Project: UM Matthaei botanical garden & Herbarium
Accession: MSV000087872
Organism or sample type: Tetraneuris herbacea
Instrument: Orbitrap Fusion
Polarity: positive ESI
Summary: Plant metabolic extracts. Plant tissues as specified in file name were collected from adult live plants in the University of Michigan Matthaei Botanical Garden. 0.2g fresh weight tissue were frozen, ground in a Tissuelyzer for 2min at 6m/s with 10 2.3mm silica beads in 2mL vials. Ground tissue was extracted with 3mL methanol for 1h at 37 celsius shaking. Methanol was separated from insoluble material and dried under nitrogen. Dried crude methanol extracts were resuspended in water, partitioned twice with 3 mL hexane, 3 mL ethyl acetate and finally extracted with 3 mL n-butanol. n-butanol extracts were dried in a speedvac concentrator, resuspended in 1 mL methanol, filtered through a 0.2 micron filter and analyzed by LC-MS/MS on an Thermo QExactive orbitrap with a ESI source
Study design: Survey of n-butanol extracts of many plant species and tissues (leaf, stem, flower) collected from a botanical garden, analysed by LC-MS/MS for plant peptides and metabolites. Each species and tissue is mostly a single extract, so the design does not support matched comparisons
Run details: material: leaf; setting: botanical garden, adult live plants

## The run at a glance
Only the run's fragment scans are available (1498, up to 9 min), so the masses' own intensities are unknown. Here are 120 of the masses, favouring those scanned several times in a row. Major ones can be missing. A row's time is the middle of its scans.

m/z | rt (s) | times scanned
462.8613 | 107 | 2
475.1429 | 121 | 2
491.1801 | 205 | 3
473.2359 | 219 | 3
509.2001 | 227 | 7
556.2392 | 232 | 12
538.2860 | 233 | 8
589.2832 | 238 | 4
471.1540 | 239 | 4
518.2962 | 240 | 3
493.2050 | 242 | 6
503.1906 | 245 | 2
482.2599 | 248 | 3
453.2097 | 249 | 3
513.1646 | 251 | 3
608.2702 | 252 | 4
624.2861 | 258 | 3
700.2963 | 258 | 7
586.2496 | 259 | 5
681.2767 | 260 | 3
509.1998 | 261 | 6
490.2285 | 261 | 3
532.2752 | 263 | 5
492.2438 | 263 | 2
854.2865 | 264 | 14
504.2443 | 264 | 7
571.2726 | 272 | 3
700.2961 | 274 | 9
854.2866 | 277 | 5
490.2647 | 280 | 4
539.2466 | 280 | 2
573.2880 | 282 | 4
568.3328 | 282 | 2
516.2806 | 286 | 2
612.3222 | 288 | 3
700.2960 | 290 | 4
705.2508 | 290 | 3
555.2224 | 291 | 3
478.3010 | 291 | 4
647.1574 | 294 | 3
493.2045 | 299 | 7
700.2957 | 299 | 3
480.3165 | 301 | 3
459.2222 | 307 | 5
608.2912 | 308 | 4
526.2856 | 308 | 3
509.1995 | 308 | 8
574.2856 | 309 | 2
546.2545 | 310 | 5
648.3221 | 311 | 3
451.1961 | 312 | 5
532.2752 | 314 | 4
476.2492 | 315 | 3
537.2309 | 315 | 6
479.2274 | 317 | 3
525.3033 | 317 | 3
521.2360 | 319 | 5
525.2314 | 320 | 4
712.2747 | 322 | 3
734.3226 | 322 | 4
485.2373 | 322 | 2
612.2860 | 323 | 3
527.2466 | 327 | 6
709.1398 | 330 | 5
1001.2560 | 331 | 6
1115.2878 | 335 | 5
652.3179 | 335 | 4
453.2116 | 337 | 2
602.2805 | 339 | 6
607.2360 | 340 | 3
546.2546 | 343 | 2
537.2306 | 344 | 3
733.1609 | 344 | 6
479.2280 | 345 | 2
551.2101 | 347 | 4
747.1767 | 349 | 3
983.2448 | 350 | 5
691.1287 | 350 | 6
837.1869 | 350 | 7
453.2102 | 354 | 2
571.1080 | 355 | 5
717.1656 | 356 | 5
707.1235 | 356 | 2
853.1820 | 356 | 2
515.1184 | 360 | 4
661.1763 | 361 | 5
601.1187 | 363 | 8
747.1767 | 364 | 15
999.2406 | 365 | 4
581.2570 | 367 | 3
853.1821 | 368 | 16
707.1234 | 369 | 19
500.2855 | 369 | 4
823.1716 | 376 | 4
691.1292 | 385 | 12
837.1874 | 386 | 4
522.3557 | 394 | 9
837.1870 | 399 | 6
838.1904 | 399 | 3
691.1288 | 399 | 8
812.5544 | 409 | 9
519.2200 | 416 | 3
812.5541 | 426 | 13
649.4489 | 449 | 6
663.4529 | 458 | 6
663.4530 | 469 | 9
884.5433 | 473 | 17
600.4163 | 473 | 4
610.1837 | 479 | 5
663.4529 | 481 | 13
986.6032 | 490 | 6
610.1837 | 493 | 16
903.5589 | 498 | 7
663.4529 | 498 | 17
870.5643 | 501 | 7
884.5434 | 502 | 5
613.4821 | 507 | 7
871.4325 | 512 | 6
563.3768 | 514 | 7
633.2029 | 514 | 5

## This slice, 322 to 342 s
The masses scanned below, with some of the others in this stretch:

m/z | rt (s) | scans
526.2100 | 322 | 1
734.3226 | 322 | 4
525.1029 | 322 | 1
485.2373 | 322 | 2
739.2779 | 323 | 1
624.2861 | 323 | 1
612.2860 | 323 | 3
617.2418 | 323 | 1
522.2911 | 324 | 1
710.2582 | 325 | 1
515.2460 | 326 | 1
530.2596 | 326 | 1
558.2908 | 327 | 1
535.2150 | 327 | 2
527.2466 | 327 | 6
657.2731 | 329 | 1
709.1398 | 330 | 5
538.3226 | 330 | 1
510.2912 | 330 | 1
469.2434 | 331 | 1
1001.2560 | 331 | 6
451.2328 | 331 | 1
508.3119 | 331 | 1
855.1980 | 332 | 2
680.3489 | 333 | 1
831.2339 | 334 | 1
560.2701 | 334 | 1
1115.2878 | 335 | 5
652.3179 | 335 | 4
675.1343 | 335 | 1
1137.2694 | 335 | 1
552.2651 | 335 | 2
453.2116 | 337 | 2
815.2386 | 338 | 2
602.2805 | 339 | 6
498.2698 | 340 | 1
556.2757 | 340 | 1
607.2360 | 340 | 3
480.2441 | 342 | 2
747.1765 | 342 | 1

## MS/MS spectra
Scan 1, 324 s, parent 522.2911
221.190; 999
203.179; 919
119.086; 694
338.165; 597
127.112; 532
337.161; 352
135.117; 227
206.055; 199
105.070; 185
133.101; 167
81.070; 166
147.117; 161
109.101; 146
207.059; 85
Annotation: Ion C24H44NO11+, likely [M+NH4]+ of C24H40O11; structure open. (p = 0.91).
Fragment ions: 81.070 = C6H9+; 105.070 = C8H9+; 109.101 = C8H13+; 119.086 = C9H11+; 127.112 = C8H15O+; 133.101 = C10H13+; 135.117 = C10H15+; 147.117 = C11H15+; 203.179 = C15H23+; 221.190 = C15H25O+

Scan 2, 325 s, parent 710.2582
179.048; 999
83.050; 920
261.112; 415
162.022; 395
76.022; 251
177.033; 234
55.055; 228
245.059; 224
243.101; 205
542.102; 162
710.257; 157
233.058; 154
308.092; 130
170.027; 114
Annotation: By mass alone: 83.050 C5H7O+, 55.055 C4H7+. No confident formula. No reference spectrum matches.

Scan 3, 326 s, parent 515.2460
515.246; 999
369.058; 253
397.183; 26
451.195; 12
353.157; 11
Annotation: Ion formula probably C23H40NaO11+. Another ion of the same compound would help confirm this.

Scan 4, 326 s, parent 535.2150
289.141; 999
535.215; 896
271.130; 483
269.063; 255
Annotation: Ion C25H36NaO11+, likely [M+Na]+ of C25H36O11; structure open. (p = 0.95). Class: Prenol lipids.
Fragment ions: 269.063 = C10H14NaO7+; 271.130 = C15H20NaO3+; 289.141 = C15H22NaO4+; 535.215 = C25H36NaO11+ (precursor)

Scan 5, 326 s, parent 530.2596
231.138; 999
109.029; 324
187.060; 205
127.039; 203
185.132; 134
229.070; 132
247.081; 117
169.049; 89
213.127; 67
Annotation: Comes out with scan 4, and the two masses fit one molecule, C25H36O11, as [M+Na]+ there and [M+NH4]+ here. That would make the ion C25H40NO11+.
Fragment ions: 109.029 = C6H5O2+; 127.039 = C6H7O3+; 169.049 = C8H9O4+; 185.132 = C14H17+; 187.060 = C8H11O5+; 213.127 = C15H17O+; 229.070 = C10H13O6+; 231.138 = C15H19O2+; 247.081 = C10H15O7+

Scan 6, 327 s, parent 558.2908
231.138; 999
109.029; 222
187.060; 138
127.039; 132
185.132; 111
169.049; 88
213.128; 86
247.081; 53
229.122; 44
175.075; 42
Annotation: Ion formula probably C27H44NO11+. (p = 0.84).
Fragment ions: 109.029 = C6H5O2+; 127.039 = C6H7O3+; 169.049 = C8H9O4+; 175.075 = C11H11O2+; 185.132 = C14H17+; 187.060 = C8H11O5+; 213.128 = C15H17O+; 229.122 = C15H17O2+; 231.138 = C15H19O2+; 247.081 = C10H15O7+

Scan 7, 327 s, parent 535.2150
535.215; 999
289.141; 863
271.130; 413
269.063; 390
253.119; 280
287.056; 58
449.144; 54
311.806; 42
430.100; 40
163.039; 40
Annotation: Ion C25H36NaO11+, likely [M+Na]+ of C25H36O11; structure open. (p = 0.95).
Fragment ions: 163.039 = C9H7O3+; 253.119 = C15H18NaO2+; 269.063 = C10H14NaO7+; 271.130 = C15H20NaO3+; 287.056 = C15H11O6+; 289.141 = C15H22NaO4+; 535.215 = C25H36NaO11+ (precursor)

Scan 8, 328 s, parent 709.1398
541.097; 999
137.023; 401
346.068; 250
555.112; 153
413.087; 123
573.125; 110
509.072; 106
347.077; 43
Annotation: Tentative formulas, best first: C34H29O17+ 0.83; C32H30NaO17+ 0.15. The first would be C34H28O17 as [M+H]+. Under C34H29O17+: peaks explained: 573.125 C27H25O14+, 555.112 C27H23O13+, 541.097 C26H21O13+, 509.072 C25H17O12+, 413.087 C21H17O9+, 347.077 C17H15O8+, 137.023 C7H5O3+. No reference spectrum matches.

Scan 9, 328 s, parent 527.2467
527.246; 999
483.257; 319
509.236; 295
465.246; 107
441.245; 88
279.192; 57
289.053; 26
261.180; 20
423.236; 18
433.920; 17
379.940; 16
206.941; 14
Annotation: Comes out with scan 1, and together they fit one molecule, C24H40O11, as [M+NH4]+ there and [M+Na]+ here. That would make the ion C24H40NaO11+.
Fragment ions: 289.053 = C9H14NaO9+; 423.236 = C21H36NaO7+ (C3H4O4 lost); 441.245 = C21H38NaO8+ (C3H2O3 lost); 465.246 = C23H38NaO8+ (CH2O3 lost); 483.257 = C23H40NaO9+ (CO2 lost); 509.236 = C24H38NaO10+ (H2O lost); 527.246 = C24H40NaO11+ (precursor)

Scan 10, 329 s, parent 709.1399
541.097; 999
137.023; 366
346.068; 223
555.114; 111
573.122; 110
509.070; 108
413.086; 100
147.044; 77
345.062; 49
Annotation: Tentative formulas, best first: C34H29O17+ 0.90. The first would be C34H28O17 as [M+H]+. Under C34H29O17+: assigned product ions: 573.122 C27H25O14+, 555.114 C27H23O13+, 541.097 C26H21O13+, 509.070 C25H17O12+, 413.086 C21H17O9+, 345.062 C17H13O8+, 147.044 C9H7O2+, 137.023 C7H5O3+. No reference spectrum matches.

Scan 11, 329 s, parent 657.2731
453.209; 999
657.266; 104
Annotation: Ion C29H46NaO15+, likely [M+Na]+ of C29H46O15; structure open. Another ion of the same compound would help confirm this. (p = 0.91).
Fragment ions: 453.209 = C21H34NaO9+

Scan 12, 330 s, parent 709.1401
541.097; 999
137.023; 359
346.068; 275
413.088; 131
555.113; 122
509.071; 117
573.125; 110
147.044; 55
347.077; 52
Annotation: Precursor ion composition C34H29O17+; no structure assigned.
Fragment ions: 137.023 = C7H5O3+; 147.044 = C9H7O2+; 346.068 = C17H14O8+•; 347.077 = C17H15O8+; 413.088 = C21H17O9+; 509.071 = C25H17O12+; 541.097 = C26H21O13+ (C8H8O4 lost); 555.113 = C27H23O13+ (C7H6O4 lost); 573.125 = C27H25O14+ (C7H4O3 lost)

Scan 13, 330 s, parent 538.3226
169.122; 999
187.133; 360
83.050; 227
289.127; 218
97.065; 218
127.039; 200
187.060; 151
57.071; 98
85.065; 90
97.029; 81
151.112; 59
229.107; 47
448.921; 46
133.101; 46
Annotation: Tentative formulas, best first: C25H48NO11+ 0.79. The first would be C25H44O11 as [M+NH4]+. Under C25H48NO11+: assigned product ions: 289.127 C13H21O7+, 229.107 C11H17O5+, 187.133 C10H19O3+, 187.060 C8H11O5+, 169.122 C10H17O2+, 151.112 C10H15O+, 133.101 C10H13+, 127.039 C6H7O3+, 97.065 C6H9O+, 97.029 C5H5O2+, 85.065 C5H9O+, 83.050 C5H7O+, 57.071 C4H9+. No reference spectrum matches.

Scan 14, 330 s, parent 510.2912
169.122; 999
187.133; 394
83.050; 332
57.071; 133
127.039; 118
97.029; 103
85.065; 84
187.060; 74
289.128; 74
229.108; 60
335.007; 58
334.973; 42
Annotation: Ion formula probably C23H44NO11+. (p = 0.73).
Fragment ions: 57.071 = C4H9+; 83.050 = C5H7O+; 85.065 = C5H9O+; 97.029 = C5H5O2+; 127.039 = C6H7O3+; 169.122 = C10H17O2+; 187.060 = C8H11O5+; 187.133 = C10H19O3+; 229.108 = C11H17O5+; 289.128 = C13H21O7+

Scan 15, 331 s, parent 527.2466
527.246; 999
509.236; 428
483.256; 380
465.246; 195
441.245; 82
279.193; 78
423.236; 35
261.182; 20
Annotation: Appears at about the same time as scan 1, and together they fit one molecule, C24H40O11, as [M+NH4]+ there and [M+Na]+ here. That would make the ion C24H40NaO11+.
Fragment ions: 261.182 = C15H26NaO2+; 279.193 = C15H28NaO3+; 423.236 = C21H36NaO7+ (C3H4O4 lost); 441.245 = C21H38NaO8+ (C3H2O3 lost); 465.246 = C23H38NaO8+ (CH2O3 lost); 483.256 = C23H40NaO9+ (CO2 lost); 509.236 = C24H38NaO10+ (H2O lost); 527.246 = C24H40NaO11+ (precursor)

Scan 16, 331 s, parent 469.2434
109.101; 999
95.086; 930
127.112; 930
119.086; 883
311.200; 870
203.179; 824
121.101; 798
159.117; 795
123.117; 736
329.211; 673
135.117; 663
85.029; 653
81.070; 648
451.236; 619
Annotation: Ion formula probably C24H37O9+. (p = 0.72).
Fragment ions: 81.070 = C6H9+; 85.029 = C4H5O2+; 95.086 = C7H11+; 109.101 = C8H13+; 119.086 = C9H11+; 121.101 = C9H13+; 123.117 = C9H15+; 127.112 = C8H15O+; 135.117 = C10H15+; 159.117 = C12H15+; 203.179 = C15H23+; 311.200 = C21H27O2+; 329.211 = C21H29O3+ (C3H8O6 lost)

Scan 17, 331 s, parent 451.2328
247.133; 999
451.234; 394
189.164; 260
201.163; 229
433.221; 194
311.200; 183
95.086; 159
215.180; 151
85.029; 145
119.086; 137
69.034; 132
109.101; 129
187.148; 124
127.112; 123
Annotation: Ion formula probably C24H35O8+. (p = 0.82).
Fragment ions: 69.034 = C4H5O+; 85.029 = C4H5O2+; 95.086 = C7H11+; 109.101 = C8H13+; 119.086 = C9H11+; 127.112 = C8H15O+; 187.148 = C14H19+; 189.164 = C14H21+; 201.163 = C15H21+; 215.180 = C16H23+; 247.133 = C15H19O3+; 311.200 = C21H27O2+ (C3H8O6 lost); 433.221 = C24H33O7+ (H2O lost); 451.234 = C24H35O8+ (precursor)

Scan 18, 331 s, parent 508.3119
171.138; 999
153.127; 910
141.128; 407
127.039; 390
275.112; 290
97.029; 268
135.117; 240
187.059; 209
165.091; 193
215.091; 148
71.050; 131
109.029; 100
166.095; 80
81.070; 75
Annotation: Ion formula probably C24H46NO10+. (p = 0.63).
Fragment ions: 71.050 = C4H7O+; 81.070 = C6H9+; 97.029 = C5H5O2+; 109.029 = C6H5O2+; 127.039 = C6H7O3+; 135.117 = C10H15+; 141.128 = C9H17O+; 153.127 = C10H17O+; 165.091 = C10H13O2+; 171.138 = C10H19O2+; 215.091 = C10H15O5+; 275.112 = C12H19O7+

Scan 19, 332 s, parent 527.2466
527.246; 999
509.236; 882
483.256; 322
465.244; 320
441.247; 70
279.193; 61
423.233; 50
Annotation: Elutes with scan 1, and together they fit one molecule, C24H40O11, as [M+NH4]+ there and [M+Na]+ here. The ion is then C24H40NaO11+.
Fragment ions: 279.193 = C15H28NaO3+; 441.247 = C21H38NaO8+ (C3H2O3 lost); 465.244 = C23H38NaO8+ (CH2O3 lost); 483.256 = C23H40NaO9+ (CO2 lost); 509.236 = C24H38NaO10+ (H2O lost); 527.246 = C24H40NaO11+ (precursor)

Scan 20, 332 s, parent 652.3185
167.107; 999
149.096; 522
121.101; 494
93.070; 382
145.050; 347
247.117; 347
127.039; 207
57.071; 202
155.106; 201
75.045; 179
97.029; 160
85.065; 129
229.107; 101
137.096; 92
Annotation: Ion C29H50NO15+, likely [M+NH4]+ of C29H46O15; structure open. (p = 0.99).
Fragment ions: 57.071 = C4H9+; 75.045 = C3H7O2+; 85.065 = C5H9O+; 93.070 = C7H9+; 97.029 = C5H5O2+; 121.101 = C9H13+; 127.039 = C6H7O3+; 137.096 = C9H13O+; 145.050 = C6H9O4+; 149.096 = C10H13O+; 155.106 = C9H15O2+; 167.107 = C10H15O2+; 229.107 = C11H17O5+; 247.117 = C11H19O6+

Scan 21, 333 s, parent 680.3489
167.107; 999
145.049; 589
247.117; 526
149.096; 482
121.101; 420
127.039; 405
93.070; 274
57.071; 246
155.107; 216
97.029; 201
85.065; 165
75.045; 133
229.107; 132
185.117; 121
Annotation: By mass alone: 127.039 C6H7O3+, 121.101 C9H13+, 97.029 C5H5O2+, 93.070 C7H9+, 85.065 C5H9O+, 75.045 C3H7O2+, 57.071 C4H9+. No confident formula. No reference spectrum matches.

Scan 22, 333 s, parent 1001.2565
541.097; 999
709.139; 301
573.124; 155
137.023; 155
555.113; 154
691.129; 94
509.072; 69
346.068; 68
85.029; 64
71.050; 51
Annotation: By mass alone: 85.029 C4H5O2+, 71.050 C4H7O+. No confident formula. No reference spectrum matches.

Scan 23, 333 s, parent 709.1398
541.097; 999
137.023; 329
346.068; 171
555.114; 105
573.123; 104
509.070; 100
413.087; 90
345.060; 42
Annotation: The ion is best explained as C34H29O17+.
Fragment ions: 137.023 = C7H5O3+; 345.060 = C17H13O8+; 346.068 = C17H14O8+•; 413.087 = C21H17O9+; 509.070 = C25H17O12+; 541.097 = C26H21O13+ (C8H8O4 lost); 555.114 = C27H23O13+ (C7H6O4 lost); 573.123 = C27H25O14+ (C7H4O3 lost)

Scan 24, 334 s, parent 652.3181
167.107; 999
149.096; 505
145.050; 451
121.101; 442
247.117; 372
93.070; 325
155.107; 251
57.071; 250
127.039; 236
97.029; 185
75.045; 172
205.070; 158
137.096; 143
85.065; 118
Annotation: Ion C29H50NO15+, likely [M+NH4]+ of C29H46O15; structure open. (p = 0.99).
Fragment ions: 57.071 = C4H9+; 75.045 = C3H7O2+; 85.065 = C5H9O+; 93.070 = C7H9+; 97.029 = C5H5O2+; 121.101 = C9H13+; 127.039 = C6H7O3+; 137.096 = C9H13O+; 145.050 = C6H9O4+; 149.096 = C10H13O+; 155.107 = C9H15O2+; 167.107 = C10H15O2+; 205.070 = C8H13O6+; 247.117 = C11H19O6+

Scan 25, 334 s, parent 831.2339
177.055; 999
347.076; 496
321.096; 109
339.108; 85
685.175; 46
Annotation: [M+H]+ of C39H42O20; a weak lead is COc1cc(-c2oc3cc(OC4OC(C)C(O)C(O)C4O)cc(O)c3c(=O)c2OC2OC(COC(=O)C=Cc3cc(OC)c(O)c(OC)c3)C(O)C(O)C2O)ccc1O or something close to it. (p = 0.53).
Fragment ions: 177.055 = C10H9O3+; 321.096 = C16H17O7+; 339.108 = C16H19O8+; 347.076 = C17H15O8+; 685.175 = C33H33O16+ (C6H10O4 lost)

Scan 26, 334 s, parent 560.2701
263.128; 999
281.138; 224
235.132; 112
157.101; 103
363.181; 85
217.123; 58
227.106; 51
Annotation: Ion C26H42NO12+, likely [M+NH4]+ of C26H38O12; structure open. (p = 0.99).
Fragment ions: 157.101 = C12H13+; 217.123 = C14H17O2+; 227.106 = C15H15O2+; 235.132 = C14H19O3+; 263.128 = C15H19O4+; 281.138 = C15H21O5+; 363.181 = C20H27O6+ (C6H15NO6 lost)

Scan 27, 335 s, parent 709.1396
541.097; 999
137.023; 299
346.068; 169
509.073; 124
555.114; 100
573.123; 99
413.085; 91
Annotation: Tentative formulas, best first: C34H29O17+ 0.89. The first would be C34H28O17 as [M+H]+. Under C34H29O17+: peaks explained: 573.123 C27H25O14+, 555.114 C27H23O13+, 541.097 C26H21O13+, 509.073 C25H17O12+, 413.085 C21H17O9+, 137.023 C7H5O3+. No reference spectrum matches.

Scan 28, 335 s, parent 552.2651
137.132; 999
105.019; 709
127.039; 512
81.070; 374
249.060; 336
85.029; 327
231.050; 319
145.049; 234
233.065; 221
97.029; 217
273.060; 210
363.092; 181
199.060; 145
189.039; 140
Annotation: Ion C24H42NO13+, likely [M+NH4]+ of C24H38O13; structure open. (p = 0.95).
Fragment ions: 81.070 = C6H9+; 85.029 = C4H5O2+; 97.029 = C5H5O2+; 105.019 = C3H5O4+; 127.039 = C6H7O3+; 137.132 = C10H17+; 145.049 = C6H9O4+; 189.039 = C7H9O6+; 199.060 = C9H11O5+; 231.050 = C9H11O7+; 233.065 = C9H13O7+; 249.060 = C9H13O8+; 273.060 = C11H13O8+; 363.092 = C14H19O11+ (C10H23NO2 lost)

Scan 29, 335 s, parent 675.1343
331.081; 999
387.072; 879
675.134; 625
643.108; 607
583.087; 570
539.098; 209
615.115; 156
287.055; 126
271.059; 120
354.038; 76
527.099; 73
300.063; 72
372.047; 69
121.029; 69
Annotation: Losses from the precursor: CH4O to 643.108, C2H4O2 to 615.115. Tentative formulas, best first: C34H27O15+ 0.71. The first would be C34H26O15 as [M+H]+. Under C34H27O15+: assigned product ions: 643.108 C33H23O14+, 615.115 C32H23O13+, 583.087 C31H19O12+, 539.098 C30H19O10+, 527.099 C29H19O10+, 387.072 C19H15O9+, 331.081 C17H15O7+, 287.055 C15H11O6+, 271.059 C15H11O5+, 121.029 C7H5O2+. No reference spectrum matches.

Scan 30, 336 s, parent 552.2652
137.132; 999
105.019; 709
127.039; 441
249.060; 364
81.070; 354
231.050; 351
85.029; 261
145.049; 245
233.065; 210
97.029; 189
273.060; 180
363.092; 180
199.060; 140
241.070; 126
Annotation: Ion C24H42NO13+, likely [M+NH4]+ of C24H38O13; structure open. (p = 0.95).
Fragment ions: 81.070 = C6H9+; 85.029 = C4H5O2+; 97.029 = C5H5O2+; 105.019 = C3H5O4+; 127.039 = C6H7O3+; 137.132 = C10H17+; 145.049 = C6H9O4+; 199.060 = C9H11O5+; 231.050 = C9H11O7+; 233.065 = C9H13O7+; 241.070 = C11H13O6+; 249.060 = C9H13O8+; 273.060 = C11H13O8+; 363.092 = C14H19O11+ (C10H23NO2 lost)

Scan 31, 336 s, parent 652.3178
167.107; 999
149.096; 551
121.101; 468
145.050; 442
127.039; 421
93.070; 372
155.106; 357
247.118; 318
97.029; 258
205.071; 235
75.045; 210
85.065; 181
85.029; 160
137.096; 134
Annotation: Ion C29H50NO15+, likely [M+NH4]+ of C29H46O15; structure open. (p = 0.99).
Fragment ions: 75.045 = C3H7O2+; 85.029 = C4H5O2+; 85.065 = C5H9O+; 93.070 = C7H9+; 97.029 = C5H5O2+; 121.101 = C9H13+; 127.039 = C6H7O3+; 137.096 = C9H13O+; 145.050 = C6H9O4+; 149.096 = C10H13O+; 155.106 = C9H15O2+; 167.107 = C10H15O2+; 205.071 = C8H13O6+; 247.118 = C11H19O6+

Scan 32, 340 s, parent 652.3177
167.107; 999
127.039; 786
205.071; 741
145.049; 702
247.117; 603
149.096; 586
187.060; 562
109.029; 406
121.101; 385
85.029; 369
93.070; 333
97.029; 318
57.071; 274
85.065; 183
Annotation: Ion C29H50NO15+, likely [M+NH4]+ of C29H46O15; structure open. (p = 0.98).
Fragment ions: 57.071 = C4H9+; 85.029 = C4H5O2+; 85.065 = C5H9O+; 93.070 = C7H9+; 97.029 = C5H5O2+; 109.029 = C6H5O2+; 121.101 = C9H13+; 127.039 = C6H7O3+; 145.049 = C6H9O4+; 149.096 = C10H13O+; 167.107 = C10H15O2+; 187.060 = C8H11O5+; 205.071 = C8H13O6+; 247.117 = C11H19O6+

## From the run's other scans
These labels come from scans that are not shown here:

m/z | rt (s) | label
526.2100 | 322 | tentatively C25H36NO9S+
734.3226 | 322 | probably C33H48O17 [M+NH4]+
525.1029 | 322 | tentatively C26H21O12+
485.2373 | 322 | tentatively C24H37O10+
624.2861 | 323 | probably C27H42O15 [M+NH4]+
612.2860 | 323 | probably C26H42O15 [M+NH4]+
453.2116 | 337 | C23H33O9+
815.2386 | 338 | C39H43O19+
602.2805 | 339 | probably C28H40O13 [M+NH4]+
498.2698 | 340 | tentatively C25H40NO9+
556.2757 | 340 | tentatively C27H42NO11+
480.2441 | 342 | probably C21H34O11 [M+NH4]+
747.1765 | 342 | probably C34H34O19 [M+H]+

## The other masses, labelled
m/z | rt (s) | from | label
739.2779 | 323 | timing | probably [M+Na]+ of the molecule that gives 734.3226 (C33H48O17)
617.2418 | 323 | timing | probably [M+Na]+ of the molecule that gives 612.2860 (C26H42O15)
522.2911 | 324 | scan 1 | probably C24H40O11 [M+NH4]+
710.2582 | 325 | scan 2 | unknown
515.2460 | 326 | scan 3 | tentatively C23H40NaO11+
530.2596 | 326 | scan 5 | probably C25H36O11 [M+NH4]+
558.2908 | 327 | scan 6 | tentatively C27H44NO11+
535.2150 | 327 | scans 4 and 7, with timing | probably [M+Na]+ of the molecule that gives 530.2596 (C25H36O11)
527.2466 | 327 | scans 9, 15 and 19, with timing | probably [M+Na]+ of the molecule that gives 522.2911 (C24H40O11)
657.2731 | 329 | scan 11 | probably C29H46O15 [M+Na]+
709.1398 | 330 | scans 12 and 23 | C34H29O17+
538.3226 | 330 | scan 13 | unknown
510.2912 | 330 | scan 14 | tentatively C23H44NO11+
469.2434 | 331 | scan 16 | tentatively C24H37O9+
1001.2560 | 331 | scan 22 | unknown
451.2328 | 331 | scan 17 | tentatively C24H35O8+
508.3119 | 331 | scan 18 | tentatively C24H46NO10+
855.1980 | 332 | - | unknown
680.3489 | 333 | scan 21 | unknown
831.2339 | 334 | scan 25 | tentatively COc1cc(-c2oc3cc(OC4OC(C)C(O)C(O)C4O)cc(O)c3c(=O)c2OC2OC(COC(=O)C=Cc3cc(OC)c(O)c(OC)c3)C(O)C(O)C2O)ccc1O or an isomer, C39H42O20 [M+H]+
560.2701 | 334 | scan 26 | probably C26H38O12 [M+NH4]+
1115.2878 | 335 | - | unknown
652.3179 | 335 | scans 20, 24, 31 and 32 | probably C29H46O15 [M+NH4]+
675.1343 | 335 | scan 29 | unknown
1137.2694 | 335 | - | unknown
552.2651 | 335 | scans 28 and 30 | probably C24H38O13 [M+NH4]+
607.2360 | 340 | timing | probably [M+Na]+ of the molecule that gives 602.2805 (C28H40O13)

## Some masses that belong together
- At 322 s, 2 masses probably come from one molecule, C33H48O17: 734.3226 [M+NH4]+ and 739.2779 [M+Na]+.
- At 323 s, 2 masses probably come from one molecule, C26H42O15: 612.2860 [M+NH4]+ and 617.2418 [M+Na]+.
- At 324 s, 2 masses probably come from one molecule, C24H40O11: 522.2911 [M+NH4]+ and 527.2466 [M+Na]+.
- At 326 s, 2 masses probably come from one molecule, C25H36O11: 530.2596 [M+NH4]+ and 535.2150 [M+Na]+.
- At 339 s, 2 masses probably come from one molecule, C28H40O13: 602.2805 [M+NH4]+ and 607.2360 [M+Na]+.